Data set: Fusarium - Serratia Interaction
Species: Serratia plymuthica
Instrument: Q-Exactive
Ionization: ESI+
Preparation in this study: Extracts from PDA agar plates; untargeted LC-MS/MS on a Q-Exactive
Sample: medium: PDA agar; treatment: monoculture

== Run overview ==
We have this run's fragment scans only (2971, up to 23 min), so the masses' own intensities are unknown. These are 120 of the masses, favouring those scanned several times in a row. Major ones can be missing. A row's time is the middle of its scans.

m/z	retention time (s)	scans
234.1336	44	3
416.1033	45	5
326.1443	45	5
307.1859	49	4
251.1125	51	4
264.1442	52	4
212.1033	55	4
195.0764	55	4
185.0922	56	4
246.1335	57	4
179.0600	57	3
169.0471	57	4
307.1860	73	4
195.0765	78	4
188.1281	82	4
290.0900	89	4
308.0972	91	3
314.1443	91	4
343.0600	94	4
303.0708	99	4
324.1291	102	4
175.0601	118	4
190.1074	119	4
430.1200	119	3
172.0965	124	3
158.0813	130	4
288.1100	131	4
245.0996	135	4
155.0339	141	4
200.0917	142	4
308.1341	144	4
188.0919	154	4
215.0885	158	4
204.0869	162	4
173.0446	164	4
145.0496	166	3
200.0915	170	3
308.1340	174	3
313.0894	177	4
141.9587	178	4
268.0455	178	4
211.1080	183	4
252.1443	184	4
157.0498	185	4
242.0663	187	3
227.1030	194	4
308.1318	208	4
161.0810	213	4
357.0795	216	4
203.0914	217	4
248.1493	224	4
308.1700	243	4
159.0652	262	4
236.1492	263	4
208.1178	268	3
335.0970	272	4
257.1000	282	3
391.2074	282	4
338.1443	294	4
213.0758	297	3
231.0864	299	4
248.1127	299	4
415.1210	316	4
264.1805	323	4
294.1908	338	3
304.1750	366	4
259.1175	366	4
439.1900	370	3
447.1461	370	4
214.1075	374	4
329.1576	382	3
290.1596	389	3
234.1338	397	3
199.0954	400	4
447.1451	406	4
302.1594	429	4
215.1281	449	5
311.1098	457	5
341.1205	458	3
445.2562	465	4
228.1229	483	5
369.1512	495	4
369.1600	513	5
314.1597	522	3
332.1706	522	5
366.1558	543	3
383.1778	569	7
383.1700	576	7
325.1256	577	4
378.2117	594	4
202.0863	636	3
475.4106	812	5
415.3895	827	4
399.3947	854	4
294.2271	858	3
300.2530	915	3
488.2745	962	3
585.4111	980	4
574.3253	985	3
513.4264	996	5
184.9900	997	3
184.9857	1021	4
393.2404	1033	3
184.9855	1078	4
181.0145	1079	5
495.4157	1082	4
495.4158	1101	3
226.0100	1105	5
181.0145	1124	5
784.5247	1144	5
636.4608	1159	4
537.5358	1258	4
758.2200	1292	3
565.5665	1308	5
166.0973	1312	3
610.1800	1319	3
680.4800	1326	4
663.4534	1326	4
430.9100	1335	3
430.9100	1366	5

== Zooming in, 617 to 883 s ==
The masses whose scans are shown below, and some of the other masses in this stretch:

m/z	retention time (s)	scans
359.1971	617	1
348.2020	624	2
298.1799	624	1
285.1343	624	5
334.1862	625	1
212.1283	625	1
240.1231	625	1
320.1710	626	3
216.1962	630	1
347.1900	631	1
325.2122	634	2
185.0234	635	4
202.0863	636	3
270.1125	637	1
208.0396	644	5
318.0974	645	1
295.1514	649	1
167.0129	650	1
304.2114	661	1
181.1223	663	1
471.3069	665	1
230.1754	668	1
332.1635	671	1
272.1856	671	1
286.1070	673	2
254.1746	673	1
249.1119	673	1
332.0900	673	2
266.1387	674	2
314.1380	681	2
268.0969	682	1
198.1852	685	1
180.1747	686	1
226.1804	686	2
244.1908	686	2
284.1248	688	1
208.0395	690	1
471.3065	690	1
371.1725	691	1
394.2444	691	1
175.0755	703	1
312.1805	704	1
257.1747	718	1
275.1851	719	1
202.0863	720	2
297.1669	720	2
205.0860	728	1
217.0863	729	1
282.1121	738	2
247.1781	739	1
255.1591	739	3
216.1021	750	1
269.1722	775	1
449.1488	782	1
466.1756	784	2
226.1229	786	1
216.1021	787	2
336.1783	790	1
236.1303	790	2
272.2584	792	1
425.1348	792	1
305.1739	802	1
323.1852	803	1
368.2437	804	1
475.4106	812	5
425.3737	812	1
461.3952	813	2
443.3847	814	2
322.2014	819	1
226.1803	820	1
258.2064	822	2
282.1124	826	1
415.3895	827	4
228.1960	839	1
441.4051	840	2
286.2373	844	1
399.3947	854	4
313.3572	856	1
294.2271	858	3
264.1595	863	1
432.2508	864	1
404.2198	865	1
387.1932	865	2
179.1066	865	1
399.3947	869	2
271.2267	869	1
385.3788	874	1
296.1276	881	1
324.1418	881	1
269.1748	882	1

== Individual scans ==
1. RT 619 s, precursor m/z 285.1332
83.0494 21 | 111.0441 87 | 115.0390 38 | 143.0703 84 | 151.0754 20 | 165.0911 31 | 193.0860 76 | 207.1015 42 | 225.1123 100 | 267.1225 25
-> The ion is C14H21O6+.
Peak formulas, by exact mass: 267.1225 C14H19O5+ loss of H2O; 225.1123 C12H17O4+ loss of C2H4O2; 207.1015 C12H15O3+ loss of C2H6O3; 193.0860 C11H13O3+ loss of C3H8O3; 165.0911 C10H13O2+; 151.0754 C9H11O2+; 143.0703 C7H11O3+; 115.0390 C5H7O3+; 111.0441 C6H7O2+; 83.0494 C5H7O+

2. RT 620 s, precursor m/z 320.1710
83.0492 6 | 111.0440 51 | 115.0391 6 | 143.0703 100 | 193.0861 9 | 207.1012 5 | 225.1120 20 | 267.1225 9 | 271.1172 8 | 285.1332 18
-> [M+NH4]+ of C14H22O7; best candidate, uncertain: 6-O-(6-methoxy-6-oxohexanoyl) 1-O-methyl hexanedioate, COC(=O)CCCCC(=O)OC(=O)CCCCC(=O)OC.
Chance of each structure for C14H22O7 [M+NH4]+: 0.59 6-O-(6-methoxy-6-oxohexanoyl) 1-O-methyl hexanedioate, COC(=O)CCCCC(=O)OC(=O)CCCCC(=O)OC; 0.04 7-(6-carboxyhexanoyloxy)-7-oxoheptanoic acid, O=C(O)CCCCCC(=O)OC(=O)CCCCCC(=O)O; 0.37 none of these
Peak formulas, by exact mass: 285.1332 C14H21O6+ loss of H2O + NH3; 271.1172 C13H19O6+; 267.1225 C14H19O5+ loss of 2 H2O + NH3; 225.1120 C12H17O4+; 207.1012 C12H15O3+; 193.0861 C11H13O3+; 143.0703 C7H11O3+; 115.0391 C5H7O3+; 111.0440 C6H7O2+; 83.0492 C5H7O+

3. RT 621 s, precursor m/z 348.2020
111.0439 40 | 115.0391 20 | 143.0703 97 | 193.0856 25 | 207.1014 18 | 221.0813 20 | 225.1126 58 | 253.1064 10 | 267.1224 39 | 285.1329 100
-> Ion C16H30NO7+, likely [M+NH4]+ of C16H26O7; structure open. This scan alone may not settle the call.
Peak formulas, by exact mass: 285.1329 C14H21O6+; 267.1224 C14H19O5+; 253.1064 C13H17O5+; 143.0703 C7H11O3+; 115.0391 C5H7O3+; 111.0439 C6H7O2+

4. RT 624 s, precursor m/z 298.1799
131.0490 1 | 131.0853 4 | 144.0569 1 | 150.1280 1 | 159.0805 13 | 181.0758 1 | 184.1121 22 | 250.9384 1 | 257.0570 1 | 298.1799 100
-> The ion is C19H24NO2+.
Peak formulas, by exact mass: 298.1799 C19H24NO2+ precursor; 184.1121 C13H14N+; 159.0805 C11H11O+; 131.0853 C10H11+; 131.0490 C9H7O+

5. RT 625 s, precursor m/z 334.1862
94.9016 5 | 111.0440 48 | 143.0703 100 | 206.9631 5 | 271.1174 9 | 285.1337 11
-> Ion C15H28NO7+, likely [M+NH4]+ of C15H24O7; structure open.
Peak formulas, by exact mass: 285.1337 C14H21O6+; 271.1174 C13H19O6+; 143.0703 C7H11O3+; 111.0440 C6H7O2+

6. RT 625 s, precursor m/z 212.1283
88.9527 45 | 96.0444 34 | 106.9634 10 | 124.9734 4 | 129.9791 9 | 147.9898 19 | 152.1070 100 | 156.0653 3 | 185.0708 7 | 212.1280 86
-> Tentative composition C11H18NO3+.
Peak formulas, by exact mass: 212.1280 C11H18NO3+ precursor; 152.1070 C9H14NO+ loss of C2H4O2; 96.0444 C5H6NO+

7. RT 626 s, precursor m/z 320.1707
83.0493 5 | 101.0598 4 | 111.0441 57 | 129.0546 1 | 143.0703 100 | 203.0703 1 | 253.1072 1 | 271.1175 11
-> [M+NH4]+ of C14H22O7; best candidate, uncertain: 6-O-(6-methoxy-6-oxohexanoyl) 1-O-methyl hexanedioate, COC(=O)CCCCC(=O)OC(=O)CCCCC(=O)OC.
Chance of each structure for C14H22O7 [M+NH4]+: 0.62 6-O-(6-methoxy-6-oxohexanoyl) 1-O-methyl hexanedioate, COC(=O)CCCCC(=O)OC(=O)CCCCC(=O)OC; 0.04 7-(6-carboxyhexanoyloxy)-7-oxoheptanoic acid, O=C(O)CCCCCC(=O)OC(=O)CCCCCC(=O)O; 0.34 none of these
Peak formulas, by exact mass: 271.1175 C13H19O6+; 143.0703 C7H11O3+; 111.0441 C6H7O2+; 101.0598 C5H9O2+; 83.0493 C5H7O+

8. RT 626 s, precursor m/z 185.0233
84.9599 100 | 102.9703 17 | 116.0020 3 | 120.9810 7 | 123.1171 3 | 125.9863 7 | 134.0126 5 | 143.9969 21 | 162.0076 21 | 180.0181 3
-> Likely calcium adduct ion: CaC5H9N2O3+.

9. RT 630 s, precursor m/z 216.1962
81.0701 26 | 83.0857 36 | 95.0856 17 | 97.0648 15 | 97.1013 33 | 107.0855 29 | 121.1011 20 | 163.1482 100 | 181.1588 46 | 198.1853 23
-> The ion is C12H26NO2+.
Peak formulas, by exact mass: 198.1853 C12H24NO+ loss of H2O; 181.1588 C12H21O+ loss of H2O + NH3; 163.1482 C12H19+ loss of 2 H2O + NH3; 121.1011 C9H13+; 107.0855 C8H11+; 97.1013 C7H13+; 97.0648 C6H9O+; 95.0856 C7H11+; 83.0857 C6H11+; 81.0701 C6H9+

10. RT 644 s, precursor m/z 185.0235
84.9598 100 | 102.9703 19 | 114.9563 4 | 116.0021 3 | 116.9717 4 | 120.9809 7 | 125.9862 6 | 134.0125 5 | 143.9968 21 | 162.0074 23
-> Likely calcium adduct ion: CaC5H9N2O3+.

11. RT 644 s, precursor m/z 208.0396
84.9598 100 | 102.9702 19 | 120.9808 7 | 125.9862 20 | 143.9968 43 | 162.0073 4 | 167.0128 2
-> Likely calcium adduct ion: CaC7H10N3O2+.

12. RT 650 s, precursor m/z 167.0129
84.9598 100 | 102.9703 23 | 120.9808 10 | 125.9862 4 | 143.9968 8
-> Reads as inorganic or metal-containing ion.

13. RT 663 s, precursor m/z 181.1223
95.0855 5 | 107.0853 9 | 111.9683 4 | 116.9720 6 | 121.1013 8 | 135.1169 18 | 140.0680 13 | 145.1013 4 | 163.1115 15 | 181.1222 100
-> [M+H]+ of C11H16O2, probably Dihydroactinidiolide, CC1(C)CCCC2(C)OC(=O)C=C12.
Chance of each structure for C11H16O2 [M+H]+: 0.86 Dihydroactinidiolide, CC1(C)CCCC2(C)OC(=O)C=C12; 0.14 none of these
Peak formulas, by exact mass: 181.1222 C11H17O2+ precursor; 163.1115 C11H15O+ loss of H2O; 145.1013 C11H13+ loss of 2 H2O; 135.1169 C10H15+ loss of CH2O2; 121.1013 C9H13+ loss of C2H4O2; 107.0853 C8H11+ loss of C3H6O2; 95.0855 C7H11+ loss of C4H6O2

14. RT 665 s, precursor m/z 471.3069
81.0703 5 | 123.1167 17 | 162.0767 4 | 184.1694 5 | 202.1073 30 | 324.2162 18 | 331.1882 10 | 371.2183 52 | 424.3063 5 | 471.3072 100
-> Tentative composition C24H43N2O7+.
Peak formulas, by exact mass: 471.3072 C24H43N2O7+ precursor; 371.2183 C18H31N2O6+; 331.1882 C15H27N2O6+; 324.2162 C18H30NO4+; 202.1073 C9H16NO4+; 184.1694 C11H22NO+; 162.0767 C6H12NO4+; 123.1167 C9H15+; 81.0703 C6H9+

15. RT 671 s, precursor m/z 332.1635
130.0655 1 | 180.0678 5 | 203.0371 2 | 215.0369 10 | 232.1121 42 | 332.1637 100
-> Tentative composition C22H22NO2+. This scan alone may not settle the call.
Peak formulas, by exact mass: 332.1637 C22H22NO2+ precursor; 232.1121 C17H14N+

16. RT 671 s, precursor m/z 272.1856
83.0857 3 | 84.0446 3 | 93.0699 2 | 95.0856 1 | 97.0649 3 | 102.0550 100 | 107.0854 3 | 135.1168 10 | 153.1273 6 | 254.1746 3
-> [M+H]+, C14H25NO4, C1(NC(=O)CC(O)CCCCCCC)CCOC1=O, 3-hydroxy-C10-homoserine lactone [level 2].
Peak formulas, by exact mass: 254.1746 C14H24NO3+ loss of H2O; 153.1273 C10H17O+; 135.1168 C10H15+; 107.0854 C8H11+; 102.0550 C4H8NO2+ (piece *NC1CCOC1=O); 97.0649 C6H9O+; 95.0856 C7H11+; 93.0699 C7H9+; 84.0446 C4H6NO+; 83.0857 C6H11+

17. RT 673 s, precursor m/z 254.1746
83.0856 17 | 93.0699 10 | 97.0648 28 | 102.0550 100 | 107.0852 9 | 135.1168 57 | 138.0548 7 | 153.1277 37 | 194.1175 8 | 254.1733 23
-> Elutes with scan 16, and together they fit one molecule, C14H25NO4, as [M+H]+ there and [M+H-H2O]+ here. From this scan alone: Tentatively the lipid FA 10:1 amide of homoserine lactone (C14H23NO3, [M+H]+).
Peak formulas, by exact mass: 254.1733 C14H24NO3+ precursor; 194.1175 C11H16NO2+ loss of C3H8O; 153.1277 C10H17O+; 138.0548 C7H8NO2+; 135.1168 C10H15+; 107.0852 C8H11+; 102.0550 C4H8NO2+; 97.0648 C6H9O+; 93.0699 C7H9+; 83.0856 C6H11+

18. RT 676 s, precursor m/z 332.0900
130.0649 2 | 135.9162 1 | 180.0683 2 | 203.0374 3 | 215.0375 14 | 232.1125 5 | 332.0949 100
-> By mass alone: 130.0649 C9H8N+. Tentative formulas, best first: C12H18N3O6S+, score 0.10. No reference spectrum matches.

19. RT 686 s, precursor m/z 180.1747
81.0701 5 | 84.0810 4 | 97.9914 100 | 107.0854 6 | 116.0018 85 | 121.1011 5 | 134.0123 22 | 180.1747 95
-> Tentative composition C12H22N+. May be an in-source fragment. Much of the strong signal is not assigned to this ion.

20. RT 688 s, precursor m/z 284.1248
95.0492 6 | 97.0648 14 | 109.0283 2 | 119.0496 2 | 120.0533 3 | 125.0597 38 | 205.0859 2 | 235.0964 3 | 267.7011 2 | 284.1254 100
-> Tentative composition C15H19NNaO3+. Another ion of the same compound would help confirm this.
Peak formulas, by exact mass: 284.1254 C15H19NNaO3+ precursor; 205.0859 C12H13O3+ loss of C3H6NNa; 125.0597 C7H9O2+; 119.0496 C8H7O+; 109.0283 C6H5O2+; 97.0648 C6H9O+; 95.0492 C6H7O+

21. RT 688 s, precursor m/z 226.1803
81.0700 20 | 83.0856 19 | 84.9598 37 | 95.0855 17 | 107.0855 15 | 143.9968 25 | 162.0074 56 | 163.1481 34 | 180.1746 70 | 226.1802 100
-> Tentative composition C13H24NO2+.
Peak formulas, by exact mass: 226.1802 C13H24NO2+ precursor; 180.1746 C12H22N+ loss of CH2O2; 163.1481 C12H19+ loss of CH5NO2; 107.0855 C8H11+; 95.0855 C7H11+; 83.0856 C6H11+; 81.0700 C6H9+

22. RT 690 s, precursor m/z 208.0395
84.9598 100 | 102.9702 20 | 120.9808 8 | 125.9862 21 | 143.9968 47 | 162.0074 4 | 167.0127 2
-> Likely calcium adduct ion: CaC7H10N3O2+.

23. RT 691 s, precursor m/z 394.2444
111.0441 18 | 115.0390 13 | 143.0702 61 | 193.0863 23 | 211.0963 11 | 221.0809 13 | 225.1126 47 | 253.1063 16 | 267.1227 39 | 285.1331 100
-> By mass alone: 115.0390 C5H7O3+, 111.0441 C6H7O2+. Formula: undetermined. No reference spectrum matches.

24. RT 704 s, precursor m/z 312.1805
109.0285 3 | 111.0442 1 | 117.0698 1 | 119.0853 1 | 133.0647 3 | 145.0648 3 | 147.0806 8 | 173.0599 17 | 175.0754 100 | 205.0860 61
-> Tentative composition C16H26NO5+. Much of the strong signal is not assigned to this ion.

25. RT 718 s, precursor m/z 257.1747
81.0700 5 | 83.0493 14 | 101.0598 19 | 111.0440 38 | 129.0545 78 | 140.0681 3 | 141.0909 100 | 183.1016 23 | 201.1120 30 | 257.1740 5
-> Ion C14H25O4+, likely [M+H]+ of C14H24O4; structure open. Class: Fatty Acyls.
Peak formulas, by exact mass: 257.1740 C14H25O4+ precursor; 201.1120 C10H17O4+ loss of C4H8; 183.1016 C10H15O3+ loss of C4H10O; 141.0909 C8H13O2+; 129.0545 C6H9O3+; 111.0440 C6H7O2+; 101.0598 C5H9O2+; 83.0493 C5H7O+; 81.0700 C6H9+

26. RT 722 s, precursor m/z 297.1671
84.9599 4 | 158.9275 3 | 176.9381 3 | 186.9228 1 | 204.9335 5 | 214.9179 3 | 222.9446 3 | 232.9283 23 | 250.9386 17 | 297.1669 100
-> The ion is C14H26NaO5+. Another ion of the same compound would help confirm this.

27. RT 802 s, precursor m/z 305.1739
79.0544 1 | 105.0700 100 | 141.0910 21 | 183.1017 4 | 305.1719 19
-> Tentative composition C18H25O4+. Another ion of the same compound would help confirm this.
Peak formulas, by exact mass: 305.1719 C18H25O4+ precursor; 183.1017 C10H15O3+; 141.0910 C8H13O2+; 105.0700 C8H9+

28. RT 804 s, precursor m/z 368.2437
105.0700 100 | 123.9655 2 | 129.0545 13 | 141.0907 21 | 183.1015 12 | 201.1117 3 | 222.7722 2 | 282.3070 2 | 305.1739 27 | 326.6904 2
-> Ion C20H34NO5+, likely [M+NH4]+ of C20H30O5; structure open.
Peak formulas, by exact mass: 305.1739 C18H25O4+; 183.1015 C10H15O3+; 141.0907 C8H13O2+; 129.0545 C6H9O3+; 105.0700 C8H9+

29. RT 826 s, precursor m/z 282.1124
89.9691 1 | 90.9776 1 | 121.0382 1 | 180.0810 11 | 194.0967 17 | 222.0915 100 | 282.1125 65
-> Ion C17H16NO3+, likely [M+H]+ of C17H15NO3; structure open.
Peak formulas, by exact mass: 282.1125 C17H16NO3+ precursor; 222.0915 C15H12NO+ loss of C2H4O2; 194.0967 C14H12N+ loss of C3H4O3; 180.0810 C13H10N+

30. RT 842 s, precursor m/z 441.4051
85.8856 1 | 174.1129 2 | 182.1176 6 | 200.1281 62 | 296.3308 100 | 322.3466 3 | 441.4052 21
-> Ion C26H53N2O3+, likely [M+H]+ of C26H52N2O3; structure open.
Peak formulas, by exact mass: 441.4052 C26H53N2O3+ precursor; 296.3308 C20H42N+; 200.1281 C10H18NO3+; 182.1176 C10H16NO2+

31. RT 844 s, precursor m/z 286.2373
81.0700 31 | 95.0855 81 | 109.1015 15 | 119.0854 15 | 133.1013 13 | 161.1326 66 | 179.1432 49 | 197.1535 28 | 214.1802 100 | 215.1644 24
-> The ion is C16H32NO3+.
Peak formulas, by exact mass: 215.1644 C12H23O3+ loss of C4H9N; 214.1802 C12H24NO2+ loss of C4H8O; 197.1535 C12H21O2+ loss of C4H11NO; 133.1013 C10H13+; 119.0854 C9H11+; 109.1015 C8H13+; 95.0855 C7H11+; 81.0700 C6H9+

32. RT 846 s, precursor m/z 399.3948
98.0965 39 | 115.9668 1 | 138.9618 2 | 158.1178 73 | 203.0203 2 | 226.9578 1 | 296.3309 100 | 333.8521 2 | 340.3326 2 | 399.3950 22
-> Ion C24H51N2O2+, likely [M+H]+ of C24H50N2O2; structure open.
Peak formulas, by exact mass: 399.3950 C24H51N2O2+ precursor; 296.3309 C20H42N+; 158.1178 C8H16NO2+; 98.0965 C6H12N+

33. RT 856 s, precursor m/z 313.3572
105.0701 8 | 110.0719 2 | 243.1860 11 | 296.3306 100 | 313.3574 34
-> The ion is C20H45N2+.
Peak formulas, by exact mass: 313.3574 C20H45N2+ precursor; 296.3306 C20H42N+ loss of NH3

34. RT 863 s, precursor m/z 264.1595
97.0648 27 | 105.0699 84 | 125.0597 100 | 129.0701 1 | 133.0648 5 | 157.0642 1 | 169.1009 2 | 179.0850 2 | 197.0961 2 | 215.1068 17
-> The ion is C15H22NO3+.
Peak formulas, by exact mass: 215.1068 C14H15O2+; 133.0648 C9H9O+; 125.0597 C7H9O2+; 105.0699 C8H9+; 97.0648 C6H9O+

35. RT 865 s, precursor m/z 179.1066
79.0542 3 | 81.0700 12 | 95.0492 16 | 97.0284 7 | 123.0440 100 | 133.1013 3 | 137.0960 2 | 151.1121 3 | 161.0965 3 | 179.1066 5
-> Ion C11H15O2+, likely [M+H]+ of C11H14O2; structure open.
Peak formulas, by exact mass: 179.1066 C11H15O2+ precursor; 123.0440 C7H7O2+ loss of C4H8; 97.0284 C5H5O2+ loss of C6H10; 95.0492 C6H7O+ loss of C5H8O; 81.0700 C6H9+ loss of C5H6O2

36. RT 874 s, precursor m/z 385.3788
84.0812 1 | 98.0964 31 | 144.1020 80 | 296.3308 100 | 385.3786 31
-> Ion C23H49N2O2+, likely [M+H]+ of C23H48N2O2; structure open.
Chance of each structure for C23H48N2O2 [M+H]+: 0.15 CCCCCCCCCCCCCCCCNCCCCNC(C)C(=O)O (in silico); 0.85 none of these
Peak formulas, by exact mass: 385.3786 C23H49N2O2+ precursor; 296.3308 C20H42N+ loss of C3H7NO2; 144.1020 C7H14NO2+; 98.0964 C6H12N+

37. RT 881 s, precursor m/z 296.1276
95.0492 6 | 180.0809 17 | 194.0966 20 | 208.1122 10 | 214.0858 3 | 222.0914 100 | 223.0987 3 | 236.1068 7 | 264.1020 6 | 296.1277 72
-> The ion is C18H18NO3+.
Peak formulas, by exact mass: 296.1277 C18H18NO3+ precursor; 264.1020 C17H14NO2+ loss of CH4O; 236.1068 C16H14NO+ loss of C2H4O2; 222.0914 C15H12NO+ loss of C3H6O2; 208.1122 C15H14N+ loss of C3H4O3; 194.0966 C14H12N+; 180.0809 C13H10N+; 95.0492 C6H7O+

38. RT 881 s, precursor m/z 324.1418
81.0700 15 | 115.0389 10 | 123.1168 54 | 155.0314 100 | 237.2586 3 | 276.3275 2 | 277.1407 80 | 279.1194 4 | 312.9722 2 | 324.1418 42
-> Ion C14H23NNaO6+, likely [M+Na]+ of C14H23NO6; structure open.
Peak formulas, by exact mass: 324.1418 C14H23NNaO6+ precursor; 279.1194 C13H20NaO5+ loss of CH3NO; 155.0314 C5H8NaO4+; 123.1168 C9H15+; 115.0389 C5H7O3+; 81.0700 C6H9+

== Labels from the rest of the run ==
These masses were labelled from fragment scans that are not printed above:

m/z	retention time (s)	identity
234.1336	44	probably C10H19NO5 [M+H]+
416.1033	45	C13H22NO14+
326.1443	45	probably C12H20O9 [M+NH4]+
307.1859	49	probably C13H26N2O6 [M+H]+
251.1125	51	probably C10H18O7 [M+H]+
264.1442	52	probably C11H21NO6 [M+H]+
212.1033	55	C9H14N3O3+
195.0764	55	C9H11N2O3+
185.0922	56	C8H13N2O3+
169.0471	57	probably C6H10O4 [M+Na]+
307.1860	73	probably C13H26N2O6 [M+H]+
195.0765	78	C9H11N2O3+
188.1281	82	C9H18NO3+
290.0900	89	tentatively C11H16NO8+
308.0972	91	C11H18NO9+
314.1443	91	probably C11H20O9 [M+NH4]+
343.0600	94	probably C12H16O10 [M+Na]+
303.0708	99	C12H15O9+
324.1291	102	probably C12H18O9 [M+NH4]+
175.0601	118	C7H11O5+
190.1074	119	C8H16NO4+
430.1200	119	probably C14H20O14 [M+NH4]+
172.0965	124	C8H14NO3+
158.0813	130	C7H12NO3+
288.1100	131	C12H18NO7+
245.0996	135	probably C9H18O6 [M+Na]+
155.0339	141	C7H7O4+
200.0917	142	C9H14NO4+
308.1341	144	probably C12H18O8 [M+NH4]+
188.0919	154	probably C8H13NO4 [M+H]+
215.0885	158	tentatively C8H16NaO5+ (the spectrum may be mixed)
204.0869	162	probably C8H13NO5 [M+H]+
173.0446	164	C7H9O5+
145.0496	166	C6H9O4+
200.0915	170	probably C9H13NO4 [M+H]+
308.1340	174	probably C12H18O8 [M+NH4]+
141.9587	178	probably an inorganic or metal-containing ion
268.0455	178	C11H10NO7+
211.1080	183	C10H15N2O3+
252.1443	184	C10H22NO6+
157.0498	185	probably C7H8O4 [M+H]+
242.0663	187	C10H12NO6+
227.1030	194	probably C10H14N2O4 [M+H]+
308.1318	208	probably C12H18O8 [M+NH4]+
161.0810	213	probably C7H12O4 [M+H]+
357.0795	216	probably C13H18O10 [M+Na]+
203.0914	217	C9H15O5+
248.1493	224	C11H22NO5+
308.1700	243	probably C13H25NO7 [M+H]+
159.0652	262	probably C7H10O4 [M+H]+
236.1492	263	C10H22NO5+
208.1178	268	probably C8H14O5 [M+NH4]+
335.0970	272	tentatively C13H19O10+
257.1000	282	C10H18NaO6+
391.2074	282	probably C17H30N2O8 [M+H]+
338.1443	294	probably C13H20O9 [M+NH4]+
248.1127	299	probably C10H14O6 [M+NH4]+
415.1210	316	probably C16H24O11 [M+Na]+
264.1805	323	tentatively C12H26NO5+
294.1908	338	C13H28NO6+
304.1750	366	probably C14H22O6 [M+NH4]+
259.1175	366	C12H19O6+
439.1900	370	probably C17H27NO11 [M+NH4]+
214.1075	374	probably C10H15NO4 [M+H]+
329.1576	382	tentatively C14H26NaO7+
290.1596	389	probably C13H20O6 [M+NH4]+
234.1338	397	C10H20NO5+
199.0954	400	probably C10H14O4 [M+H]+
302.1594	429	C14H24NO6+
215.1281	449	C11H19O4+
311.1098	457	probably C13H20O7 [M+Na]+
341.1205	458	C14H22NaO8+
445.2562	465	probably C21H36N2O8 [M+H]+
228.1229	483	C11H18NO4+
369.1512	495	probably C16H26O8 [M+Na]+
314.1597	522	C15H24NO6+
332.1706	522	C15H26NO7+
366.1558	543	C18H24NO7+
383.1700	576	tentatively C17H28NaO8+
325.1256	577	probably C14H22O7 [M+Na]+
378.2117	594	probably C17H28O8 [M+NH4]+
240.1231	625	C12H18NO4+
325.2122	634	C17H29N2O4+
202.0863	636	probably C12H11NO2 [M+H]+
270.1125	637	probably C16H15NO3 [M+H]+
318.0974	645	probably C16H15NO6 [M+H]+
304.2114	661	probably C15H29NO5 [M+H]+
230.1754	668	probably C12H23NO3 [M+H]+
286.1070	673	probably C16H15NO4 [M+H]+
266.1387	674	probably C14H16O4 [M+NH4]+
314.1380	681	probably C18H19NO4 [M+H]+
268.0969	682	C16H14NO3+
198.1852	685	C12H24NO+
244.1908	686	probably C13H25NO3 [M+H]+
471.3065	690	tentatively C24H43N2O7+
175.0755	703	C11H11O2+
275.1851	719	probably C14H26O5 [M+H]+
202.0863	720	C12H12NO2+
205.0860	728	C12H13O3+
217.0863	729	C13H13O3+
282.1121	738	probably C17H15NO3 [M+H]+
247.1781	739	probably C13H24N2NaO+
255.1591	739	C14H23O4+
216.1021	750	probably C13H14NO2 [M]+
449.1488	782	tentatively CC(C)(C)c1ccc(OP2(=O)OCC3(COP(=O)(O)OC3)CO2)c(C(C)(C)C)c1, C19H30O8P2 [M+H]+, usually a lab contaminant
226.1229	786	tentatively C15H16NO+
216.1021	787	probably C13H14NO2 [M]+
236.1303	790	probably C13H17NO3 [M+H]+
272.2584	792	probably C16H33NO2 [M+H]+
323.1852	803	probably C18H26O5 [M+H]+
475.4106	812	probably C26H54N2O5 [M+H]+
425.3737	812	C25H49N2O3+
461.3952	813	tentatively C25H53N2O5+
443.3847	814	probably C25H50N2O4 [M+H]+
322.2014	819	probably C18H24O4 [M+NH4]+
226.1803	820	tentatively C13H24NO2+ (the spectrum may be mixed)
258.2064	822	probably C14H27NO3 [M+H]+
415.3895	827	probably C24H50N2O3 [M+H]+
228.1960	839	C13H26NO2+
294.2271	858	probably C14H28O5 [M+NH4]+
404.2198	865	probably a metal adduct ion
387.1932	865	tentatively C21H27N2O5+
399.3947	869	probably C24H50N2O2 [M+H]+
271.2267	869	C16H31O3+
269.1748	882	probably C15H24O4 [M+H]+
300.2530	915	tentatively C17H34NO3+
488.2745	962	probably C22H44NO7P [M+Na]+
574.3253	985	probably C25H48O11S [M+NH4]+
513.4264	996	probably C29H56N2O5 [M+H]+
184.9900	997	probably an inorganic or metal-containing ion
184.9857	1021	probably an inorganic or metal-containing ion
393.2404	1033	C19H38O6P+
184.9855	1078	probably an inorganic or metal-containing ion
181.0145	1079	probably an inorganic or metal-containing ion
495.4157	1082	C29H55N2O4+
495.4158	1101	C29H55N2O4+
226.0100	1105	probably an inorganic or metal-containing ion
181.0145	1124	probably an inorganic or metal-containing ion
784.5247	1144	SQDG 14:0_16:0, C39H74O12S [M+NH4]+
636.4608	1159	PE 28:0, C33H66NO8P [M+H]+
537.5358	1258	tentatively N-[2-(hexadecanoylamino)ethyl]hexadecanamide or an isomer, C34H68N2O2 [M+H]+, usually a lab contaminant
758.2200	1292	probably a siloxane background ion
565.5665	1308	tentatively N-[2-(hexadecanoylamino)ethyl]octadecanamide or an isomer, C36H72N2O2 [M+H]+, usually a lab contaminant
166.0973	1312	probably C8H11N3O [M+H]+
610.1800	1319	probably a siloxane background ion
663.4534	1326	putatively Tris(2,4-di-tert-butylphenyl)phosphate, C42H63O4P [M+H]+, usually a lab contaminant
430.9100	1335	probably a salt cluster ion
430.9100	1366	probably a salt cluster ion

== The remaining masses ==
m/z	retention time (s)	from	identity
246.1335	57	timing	probably [M+H-H2O]+ of the molecule that gives 264.1442 (C11H21NO6)
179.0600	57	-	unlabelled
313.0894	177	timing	probably [M+Na]+ of the molecule that gives 308.1340 (C12H18O8)
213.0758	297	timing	probably [M+H-H2O]+ of the molecule that gives 248.1127 (C10H14O6)
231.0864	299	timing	probably [M+H]+ of the molecule that gives 248.1127 (C10H14O6)
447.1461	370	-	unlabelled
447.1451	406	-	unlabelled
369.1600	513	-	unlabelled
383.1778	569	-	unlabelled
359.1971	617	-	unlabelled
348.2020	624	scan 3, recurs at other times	probably C16H26O7 [M+NH4]+ (perhaps background, or a peak's tail)
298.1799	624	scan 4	C19H24NO2+
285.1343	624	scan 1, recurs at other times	C14H21O6+ (perhaps background, or a peak's tail)
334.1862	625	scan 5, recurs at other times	probably C15H24O7 [M+NH4]+ (perhaps background, or a peak's tail)
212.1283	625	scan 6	tentatively C11H18NO3+
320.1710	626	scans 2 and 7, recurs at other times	tentatively 6-O-(6-methoxy-6-oxohexanoyl) 1-O-methyl hexanedioate, C14H22O7 [M+NH4]+ (perhaps background, or a peak's tail)
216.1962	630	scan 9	C12H26NO2+
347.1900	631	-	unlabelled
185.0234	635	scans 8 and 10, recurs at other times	probably a calcium adduct ion (perhaps background, or a peak's tail)
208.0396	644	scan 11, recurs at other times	probably a calcium adduct ion (perhaps background, or a peak's tail)
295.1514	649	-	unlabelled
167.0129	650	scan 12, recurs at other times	probably an inorganic or metal-containing ion (perhaps background, or a peak's tail)
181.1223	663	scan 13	likely Dihydroactinidiolide, C11H16O2 [M+H]+
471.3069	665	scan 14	tentatively C24H43N2O7+
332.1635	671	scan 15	tentatively C22H22NO2+
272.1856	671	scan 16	putatively 3-hydroxy-C10-homoserine lactone, C14H25NO4 [M+H]+
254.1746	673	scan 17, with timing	tentatively FA 10:1 amide of homoserine lactone, C14H23NO3 [M+H]+, though it may just be [M+H-H2O]+ of the molecule that gives 272.1856 (putatively 3-hydroxy-C10-homoserine lactone)
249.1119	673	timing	probably [M+H]+ of the molecule that gives 266.1387 (C14H16O4)
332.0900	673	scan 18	unlabelled
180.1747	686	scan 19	tentatively C12H22N+ (the spectrum may be mixed)
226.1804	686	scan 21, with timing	probably [M+H-H2O]+ of the molecule that gives 244.1908 (C13H25NO3)
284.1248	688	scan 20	tentatively C15H19NNaO3+
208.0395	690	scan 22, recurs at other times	probably a calcium adduct ion (perhaps background, or a peak's tail)
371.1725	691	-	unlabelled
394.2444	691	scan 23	unlabelled
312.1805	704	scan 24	tentatively C16H26NO5+ (the spectrum may be mixed)
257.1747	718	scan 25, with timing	probably [M+H-H2O]+ of the molecule that gives 275.1851 (C14H26O5)
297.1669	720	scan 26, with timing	probably [M+Na]+ of the molecule that gives 275.1851 (C14H26O5)
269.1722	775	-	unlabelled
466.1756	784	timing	probably [M+NH4]+ of the molecule that gives 449.1488 (C19H30O8P2), usually a lab contaminant
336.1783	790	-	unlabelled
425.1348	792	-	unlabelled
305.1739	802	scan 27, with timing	probably [M+H-H2O]+ of the molecule that gives 323.1852 (C18H26O5)
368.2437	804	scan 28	probably C20H30O5 [M+NH4]+
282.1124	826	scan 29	probably C17H15NO3 [M+H]+
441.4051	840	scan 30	probably C26H52N2O3 [M+H]+
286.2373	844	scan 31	C16H32NO3+
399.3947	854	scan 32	probably C24H50N2O2 [M+H]+
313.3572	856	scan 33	C20H45N2+
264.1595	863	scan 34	C15H22NO3+
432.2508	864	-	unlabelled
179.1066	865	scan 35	probably C11H14O2 [M+H]+
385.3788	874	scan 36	probably C23H48N2O2 [M+H]+
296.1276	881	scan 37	C18H18NO3+
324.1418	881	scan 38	probably C14H23NO6 [M+Na]+
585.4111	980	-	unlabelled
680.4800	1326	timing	probably [M+NH4]+ of the molecule that gives 663.4534 (putatively Tris(2,4-di-tert-butylphenyl)phosphate), usually a lab contaminant

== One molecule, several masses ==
- At 52 s, 2 masses probably come from one molecule, C11H21NO6: 264.1442 [M+H]+ and 246.1335 [M+H-H2O]+.
- At 174 s, 2 masses probably come from one molecule, C12H18O8: 308.1340 [M+NH4]+ and 313.0894 [M+Na]+.
- At 299 s, 3 masses probably come from one molecule, C10H14O6: 248.1127 [M+NH4]+, 231.0864 [M+H]+ and 213.0758 [M+H-H2O]+.
- At 674 s, 2 masses probably come from one molecule, C14H16O4: 266.1387 [M+NH4]+ and 249.1119 [M+H]+.
- At 686 s, 2 masses probably come from one molecule, C13H25NO3: 244.1908 [M+H]+ and 226.1804 [M+H-H2O]+.
- At 719 s, 3 masses probably come from one molecule, C14H26O5: 275.1851 [M+H]+, 297.1669 [M+Na]+ and 257.1747 [M+H-H2O]+.
- At 782 s, 2 masses probably come from one molecule, tentatively CC(C)(C)c1ccc(OP2(=O)OCC3(COP(=O)(O)OC3)CO2)c(C(C)(C)C)c1 (C19H30O8P2), usually a lab contaminant: 449.1488 [M+H]+ and 466.1756 [M+NH4]+.
- At 803 s, 2 masses probably come from one molecule, C18H26O5: 323.1852 [M+H]+ and 305.1739 [M+H-H2O]+.
- At 1326 s, 2 masses probably come from one molecule, putatively Tris(2,4-di-tert-butylphenyl)phosphate (C42H63O4P), usually a lab contaminant: 663.4534 [M+H]+ and 680.4800 [M+NH4]+.